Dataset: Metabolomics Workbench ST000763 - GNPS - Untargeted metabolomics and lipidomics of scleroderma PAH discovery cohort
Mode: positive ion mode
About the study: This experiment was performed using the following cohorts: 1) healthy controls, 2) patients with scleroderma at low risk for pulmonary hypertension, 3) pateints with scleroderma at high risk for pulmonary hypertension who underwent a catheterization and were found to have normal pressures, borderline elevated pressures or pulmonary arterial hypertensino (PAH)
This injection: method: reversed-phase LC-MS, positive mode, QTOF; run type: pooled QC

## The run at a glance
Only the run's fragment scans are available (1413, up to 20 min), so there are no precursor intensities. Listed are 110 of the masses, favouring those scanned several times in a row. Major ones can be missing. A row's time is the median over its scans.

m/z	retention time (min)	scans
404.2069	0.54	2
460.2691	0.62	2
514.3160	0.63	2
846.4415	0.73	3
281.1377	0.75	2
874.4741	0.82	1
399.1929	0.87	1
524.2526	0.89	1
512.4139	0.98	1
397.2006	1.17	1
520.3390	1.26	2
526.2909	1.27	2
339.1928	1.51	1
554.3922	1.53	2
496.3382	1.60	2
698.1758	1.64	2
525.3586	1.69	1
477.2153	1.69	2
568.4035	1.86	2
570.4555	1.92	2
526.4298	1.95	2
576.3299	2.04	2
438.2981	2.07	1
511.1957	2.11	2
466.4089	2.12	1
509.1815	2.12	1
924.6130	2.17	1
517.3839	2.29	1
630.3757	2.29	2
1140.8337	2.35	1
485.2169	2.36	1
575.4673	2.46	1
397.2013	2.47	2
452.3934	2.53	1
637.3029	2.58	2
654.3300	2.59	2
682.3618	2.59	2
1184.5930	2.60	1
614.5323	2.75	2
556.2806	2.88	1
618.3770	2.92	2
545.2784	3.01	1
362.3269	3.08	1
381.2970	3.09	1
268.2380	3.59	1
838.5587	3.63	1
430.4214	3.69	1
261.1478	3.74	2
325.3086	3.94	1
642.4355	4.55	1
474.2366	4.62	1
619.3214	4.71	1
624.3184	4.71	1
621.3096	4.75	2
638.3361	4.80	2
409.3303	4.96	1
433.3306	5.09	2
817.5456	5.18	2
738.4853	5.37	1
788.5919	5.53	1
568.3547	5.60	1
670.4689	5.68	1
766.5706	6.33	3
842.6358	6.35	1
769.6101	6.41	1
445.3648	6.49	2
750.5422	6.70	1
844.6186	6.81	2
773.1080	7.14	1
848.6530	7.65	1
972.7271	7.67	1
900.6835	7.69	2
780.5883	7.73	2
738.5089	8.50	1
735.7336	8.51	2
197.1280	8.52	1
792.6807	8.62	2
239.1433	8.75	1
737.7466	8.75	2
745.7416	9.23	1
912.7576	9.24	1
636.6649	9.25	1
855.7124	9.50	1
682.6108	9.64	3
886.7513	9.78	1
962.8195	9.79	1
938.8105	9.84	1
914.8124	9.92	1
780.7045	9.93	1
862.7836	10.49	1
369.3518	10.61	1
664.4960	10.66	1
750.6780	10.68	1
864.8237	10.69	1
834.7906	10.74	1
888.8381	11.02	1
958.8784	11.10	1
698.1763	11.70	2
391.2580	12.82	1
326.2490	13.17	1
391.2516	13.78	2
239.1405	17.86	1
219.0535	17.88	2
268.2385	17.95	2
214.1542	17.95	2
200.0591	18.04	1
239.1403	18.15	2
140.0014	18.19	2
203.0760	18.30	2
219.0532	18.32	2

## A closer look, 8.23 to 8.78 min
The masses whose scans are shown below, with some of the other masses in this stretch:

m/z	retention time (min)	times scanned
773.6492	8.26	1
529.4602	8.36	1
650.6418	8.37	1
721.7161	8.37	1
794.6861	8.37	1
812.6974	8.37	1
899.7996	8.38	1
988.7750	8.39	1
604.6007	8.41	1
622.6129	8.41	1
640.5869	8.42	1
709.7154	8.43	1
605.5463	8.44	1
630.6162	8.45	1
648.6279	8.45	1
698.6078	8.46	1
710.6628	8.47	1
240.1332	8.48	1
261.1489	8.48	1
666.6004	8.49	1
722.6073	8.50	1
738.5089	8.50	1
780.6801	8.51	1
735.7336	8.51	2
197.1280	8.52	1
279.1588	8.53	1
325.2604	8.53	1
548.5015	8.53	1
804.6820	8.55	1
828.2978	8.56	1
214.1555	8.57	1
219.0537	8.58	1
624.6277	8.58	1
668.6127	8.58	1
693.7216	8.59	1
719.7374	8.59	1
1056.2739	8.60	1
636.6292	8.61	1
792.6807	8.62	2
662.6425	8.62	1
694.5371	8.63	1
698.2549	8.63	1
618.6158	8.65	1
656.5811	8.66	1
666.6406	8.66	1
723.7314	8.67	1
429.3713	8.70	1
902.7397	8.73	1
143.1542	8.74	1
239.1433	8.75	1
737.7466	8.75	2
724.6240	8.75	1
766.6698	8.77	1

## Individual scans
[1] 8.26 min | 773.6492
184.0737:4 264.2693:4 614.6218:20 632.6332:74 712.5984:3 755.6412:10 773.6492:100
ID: A weak lead: PE-Cer 42:1;O2, C44H89N2O6P, [M+H]+.
Fragment ions: 773.6492 C44H90N2O6P+ precursor; 755.6412 C44H88N2O5P+ loss of H2O; 632.6332 C42H82NO2+ loss of C2H8NO4P; 614.6218 C42H80NO+; 264.2693 C18H34N+; 184.0737 C5H15NO4P+

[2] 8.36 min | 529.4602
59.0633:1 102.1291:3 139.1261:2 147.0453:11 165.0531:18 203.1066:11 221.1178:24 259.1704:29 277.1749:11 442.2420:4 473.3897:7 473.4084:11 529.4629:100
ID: Ion formula C35H61O3+; adduct and structure open. A better scan would help confirm this.

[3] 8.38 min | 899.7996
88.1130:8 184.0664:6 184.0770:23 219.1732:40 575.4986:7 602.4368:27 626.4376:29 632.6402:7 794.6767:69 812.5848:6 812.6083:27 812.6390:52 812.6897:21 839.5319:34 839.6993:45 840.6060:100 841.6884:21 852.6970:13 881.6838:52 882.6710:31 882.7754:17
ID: Best ion formula, uncertain: C53H107N2O8+.

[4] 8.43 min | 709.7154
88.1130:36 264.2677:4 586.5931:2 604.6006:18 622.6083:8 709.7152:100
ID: Formula candidates: C45H93N2O3+, score 0.18. By mass alone: 88.1130 C5H14N+.

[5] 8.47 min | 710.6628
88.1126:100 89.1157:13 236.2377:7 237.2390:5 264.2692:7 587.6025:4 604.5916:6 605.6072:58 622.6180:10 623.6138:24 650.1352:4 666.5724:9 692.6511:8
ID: Level 4: C44H87NO5 | [M+H]+.
Fragment ions: 692.6511 C44H86NO4+ loss of H2O; 264.2692 C18H34N+; 236.2377 C16H30N+; 88.1126 C5H14N+

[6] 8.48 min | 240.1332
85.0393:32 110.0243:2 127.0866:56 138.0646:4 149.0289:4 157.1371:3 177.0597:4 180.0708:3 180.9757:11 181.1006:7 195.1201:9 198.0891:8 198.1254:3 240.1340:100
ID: Formula candidates: C11H18N3O3+, score 0.10. By mass alone: 85.0393 C3H5N2O+.

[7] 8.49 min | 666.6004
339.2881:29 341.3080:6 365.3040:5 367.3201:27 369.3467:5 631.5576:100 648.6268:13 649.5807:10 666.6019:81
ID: Ion formula C41H80NO5+; adduct and structure open.

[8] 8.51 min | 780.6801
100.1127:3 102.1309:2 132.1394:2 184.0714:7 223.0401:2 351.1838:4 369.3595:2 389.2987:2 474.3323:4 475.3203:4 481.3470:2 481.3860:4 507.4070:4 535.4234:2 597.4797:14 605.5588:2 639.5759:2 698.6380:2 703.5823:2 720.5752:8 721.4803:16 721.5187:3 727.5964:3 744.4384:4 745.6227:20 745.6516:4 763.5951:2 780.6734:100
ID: By mass alone: 132.1394 C7H18NO+, 100.1127 C6H14N+.

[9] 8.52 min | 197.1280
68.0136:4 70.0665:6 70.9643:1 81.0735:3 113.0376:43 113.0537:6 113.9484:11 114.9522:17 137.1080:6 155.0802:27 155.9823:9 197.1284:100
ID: Ion formula C10H17N2O2+; adduct and structure open. A better scan would help confirm this.

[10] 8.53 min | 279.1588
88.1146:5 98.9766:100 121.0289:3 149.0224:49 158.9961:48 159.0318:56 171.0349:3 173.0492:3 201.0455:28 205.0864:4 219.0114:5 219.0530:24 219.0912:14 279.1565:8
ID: Probably not a sample metabolite as such: calcium adduct ion, CaC10H27N2O4+.

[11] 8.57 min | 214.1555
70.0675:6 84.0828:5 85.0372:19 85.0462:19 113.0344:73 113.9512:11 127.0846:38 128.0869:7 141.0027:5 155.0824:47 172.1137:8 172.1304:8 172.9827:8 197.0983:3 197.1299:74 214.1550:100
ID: Best ion formula, uncertain: C10H20N3O2+. A better scan would help confirm this.
Fragment ions: 214.1550 C10H20N3O2+ precursor; 197.1299 C10H17N2O2+ loss of NH3; 155.0824 C7H11N2O2+ loss of C3H9N; 113.0344 C4H5N2O2+ loss of C6H15N

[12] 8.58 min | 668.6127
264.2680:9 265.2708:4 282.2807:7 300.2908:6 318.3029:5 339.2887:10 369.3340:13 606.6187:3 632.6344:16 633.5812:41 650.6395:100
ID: Best ion formula, uncertain: C41H82NO5+. A better scan would help confirm this.

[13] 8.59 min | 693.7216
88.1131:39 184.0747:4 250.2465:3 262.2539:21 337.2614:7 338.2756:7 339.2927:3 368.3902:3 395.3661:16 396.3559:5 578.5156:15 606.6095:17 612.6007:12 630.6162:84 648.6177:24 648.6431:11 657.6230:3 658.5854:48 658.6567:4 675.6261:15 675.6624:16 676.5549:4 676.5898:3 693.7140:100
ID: Reads as inorganic or metal-containing ion.

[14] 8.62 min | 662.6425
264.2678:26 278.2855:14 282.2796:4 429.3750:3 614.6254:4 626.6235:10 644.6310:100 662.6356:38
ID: A weak lead: Cer 43:2;O2, C43H83NO3, [M+H]+.
Fragment ions: 644.6310 C43H82NO2+ loss of H2O; 626.6235 C43H80NO+ loss of 2 H2O; 282.2796 C18H36NO+; 278.2855 C19H36N+; 264.2678 C18H34N+

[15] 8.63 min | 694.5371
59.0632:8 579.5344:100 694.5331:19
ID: Ion formula C37H77NO8P+; adduct and structure open. A better scan would help confirm this.

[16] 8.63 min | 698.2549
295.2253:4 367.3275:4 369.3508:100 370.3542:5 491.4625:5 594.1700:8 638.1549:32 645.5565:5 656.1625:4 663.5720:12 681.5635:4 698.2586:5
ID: Reads as siloxane background ion. A better scan would help confirm this.

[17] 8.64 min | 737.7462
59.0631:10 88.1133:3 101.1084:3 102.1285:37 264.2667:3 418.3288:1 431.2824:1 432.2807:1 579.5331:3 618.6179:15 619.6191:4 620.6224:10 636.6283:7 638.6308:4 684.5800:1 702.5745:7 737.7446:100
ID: Formula candidates: C47H97N2O3+, score 0.21. By mass alone: 102.1285 C6H16N+, 101.1084 C5H13N2+.

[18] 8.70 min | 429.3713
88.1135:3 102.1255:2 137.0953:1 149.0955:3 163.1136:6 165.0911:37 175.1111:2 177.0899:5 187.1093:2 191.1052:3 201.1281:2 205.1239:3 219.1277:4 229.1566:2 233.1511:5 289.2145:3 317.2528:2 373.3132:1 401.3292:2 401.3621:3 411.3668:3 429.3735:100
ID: Ion formula C29H49O2+; adduct and structure open. A better scan would help confirm this.
Fragment ions: 429.3735 C29H49O2+ precursor; 289.2145 C19H29O2+ loss of C10H20; 201.1281 C14H17O+; 177.0899 C11H13O2+; 175.1111 C12H15O+; 165.0911 C10H13O2+; 149.0955 C10H13O+
Chance of each structure for C29H48O2 [M+H]+: Cc1c(C)c2c(c(C)c1O)C=CC(C)(CCCC(C)CCCC(C)CCCC(C)C)O2 0.24; C=C(C)C(CCC(C)CCCC(C)C)CCC1(C)CCc2c(C)c(O)c(C)c(C)c2O1 0.04; something else 0.72

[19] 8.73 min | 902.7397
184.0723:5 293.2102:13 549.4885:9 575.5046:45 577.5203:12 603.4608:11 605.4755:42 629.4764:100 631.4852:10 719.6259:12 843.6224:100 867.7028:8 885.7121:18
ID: Best ion formula, uncertain: C55H100NO8+.
Fragment ions: 867.7028 C55H95O7+ loss of H2O + NH3; 629.4764 C39H65O6+; 605.4755 C37H65O6+; 603.4608 C37H63O6+; 577.5203 C37H69O4+; 575.5046 C37H67O4+; 549.4885 C35H65O4+; 293.2102 C18H29O3+

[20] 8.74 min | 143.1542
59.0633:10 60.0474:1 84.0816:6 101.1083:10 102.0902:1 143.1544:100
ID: Ion C8H19N2+, likely [M+H]+ of C8H18N2; structure open.
Fragment ions: 143.1544 C8H19N2+ precursor; 101.1083 C5H13N2+ loss of C3H6; 84.0816 C5H10N+ loss of C3H9N
Chance of each structure for C8H18N2 [M+H]+: N,N'-di(propan-2-yl)ethene-1,2-diamine, CC(C)NC=CNC(C)C 0.06; N,N'-di(propan-2-yl)ethanimidamide, CC(=NC(C)C)NC(C)C 0.06; something else 0.88

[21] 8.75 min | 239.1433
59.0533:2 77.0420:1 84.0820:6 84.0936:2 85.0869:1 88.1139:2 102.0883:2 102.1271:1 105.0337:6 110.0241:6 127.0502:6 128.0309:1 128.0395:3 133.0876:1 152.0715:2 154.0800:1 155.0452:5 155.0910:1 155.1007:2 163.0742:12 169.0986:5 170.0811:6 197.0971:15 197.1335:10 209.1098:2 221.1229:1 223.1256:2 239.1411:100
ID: Precursor loses C2H2O to 197.1335, C3H6 to 197.0971. By mass alone: 102.1271 C6H16N+.

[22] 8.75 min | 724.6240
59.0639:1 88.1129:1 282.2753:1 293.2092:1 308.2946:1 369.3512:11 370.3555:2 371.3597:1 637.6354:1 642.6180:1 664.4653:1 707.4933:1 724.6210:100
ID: A weak lead: CE 20:3;O2, C47H78O4, [M+NH4]+.
Fragment ions: 724.6210 C47H82NO4+ precursor; 642.6180 C43H80NO2+ loss of C4H2O2; 369.3512 C27H45+; 308.2946 C20H38NO+

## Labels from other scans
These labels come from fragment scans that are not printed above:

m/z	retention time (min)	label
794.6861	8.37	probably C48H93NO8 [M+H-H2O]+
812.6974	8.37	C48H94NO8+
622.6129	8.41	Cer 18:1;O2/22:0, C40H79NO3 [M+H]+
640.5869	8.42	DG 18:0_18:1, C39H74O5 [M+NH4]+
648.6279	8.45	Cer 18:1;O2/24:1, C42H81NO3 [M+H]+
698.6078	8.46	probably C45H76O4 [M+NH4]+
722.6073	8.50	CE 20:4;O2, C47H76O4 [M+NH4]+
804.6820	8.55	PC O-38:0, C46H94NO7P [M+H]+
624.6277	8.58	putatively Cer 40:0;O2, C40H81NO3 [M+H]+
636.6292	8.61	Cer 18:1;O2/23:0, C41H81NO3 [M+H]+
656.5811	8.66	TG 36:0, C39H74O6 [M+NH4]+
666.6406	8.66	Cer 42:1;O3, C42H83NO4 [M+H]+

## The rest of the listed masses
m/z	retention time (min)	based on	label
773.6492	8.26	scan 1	tentatively PE-Cer 42:1;O2, C44H89N2O6P [M+H]+
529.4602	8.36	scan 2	probably C35H61O3+
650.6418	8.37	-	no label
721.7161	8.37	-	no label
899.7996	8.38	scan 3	tentatively C53H107N2O8+
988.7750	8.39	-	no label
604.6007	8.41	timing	probably [M+H-H2O]+ of the molecule that gives 622.6129 (Cer 18:1;O2/22:0)
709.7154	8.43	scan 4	no label
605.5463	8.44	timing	probably [M+H-H2O]+ of the molecule that gives 640.5869 (DG 18:0_18:1)
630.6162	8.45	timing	probably [M+H-H2O]+ of the molecule that gives 648.6279 (Cer 18:1;O2/24:1)
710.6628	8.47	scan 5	probably C44H87NO5 [M+H]+
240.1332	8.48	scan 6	no label
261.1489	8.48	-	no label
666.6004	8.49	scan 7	probably C41H80NO5+
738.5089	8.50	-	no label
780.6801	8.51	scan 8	no label
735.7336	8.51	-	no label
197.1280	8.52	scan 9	probably C10H17N2O2+
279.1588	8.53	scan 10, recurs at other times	probably a calcium adduct ion (perhaps background, or a peak's tail)
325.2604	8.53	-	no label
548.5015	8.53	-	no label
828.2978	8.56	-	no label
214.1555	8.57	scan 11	tentatively C10H20N3O2+
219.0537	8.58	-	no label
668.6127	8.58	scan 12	tentatively C41H82NO5+
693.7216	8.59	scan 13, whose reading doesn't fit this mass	no label
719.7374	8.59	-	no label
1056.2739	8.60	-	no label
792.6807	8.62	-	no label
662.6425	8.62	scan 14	tentatively Cer 43:2;O2, C43H83NO3 [M+H]+
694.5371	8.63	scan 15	probably C37H77NO8P+
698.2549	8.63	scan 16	probably a siloxane background ion
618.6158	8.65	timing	probably [M+H-H2O]+ of the molecule that gives 636.6292 (Cer 18:1;O2/23:0)
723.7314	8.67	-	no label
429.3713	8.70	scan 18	probably C29H49O2+
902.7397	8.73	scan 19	tentatively C55H100NO8+
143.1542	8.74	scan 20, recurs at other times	probably C8H18N2 [M+H]+ (perhaps background, or a peak's tail)
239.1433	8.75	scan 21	no label
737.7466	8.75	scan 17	no label
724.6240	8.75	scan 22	tentatively CE 20:3;O2, C47H78O4 [M+NH4]+
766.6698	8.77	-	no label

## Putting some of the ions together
- At 8.41 min, 2 masses probably come from one molecule, Cer 18:1;O2/22:0 (C40H79NO3): 622.6129 [M+H]+ and 604.6007 [M+H-H2O]+.
- At 8.42 min, 2 masses probably come from one molecule, DG 18:0_18:1 (C39H74O5): 640.5869 [M+NH4]+ and 605.5463 [M+H-H2O]+.
- At 8.45 min, 2 masses probably come from one molecule, Cer 18:1;O2/24:1 (C42H81NO3): 648.6279 [M+H]+ and 630.6162 [M+H-H2O]+.
- At 8.61 min, 2 masses probably come from one molecule, Cer 18:1;O2/23:0 (C41H81NO3): 636.6292 [M+H]+ and 618.6158 [M+H-H2O]+.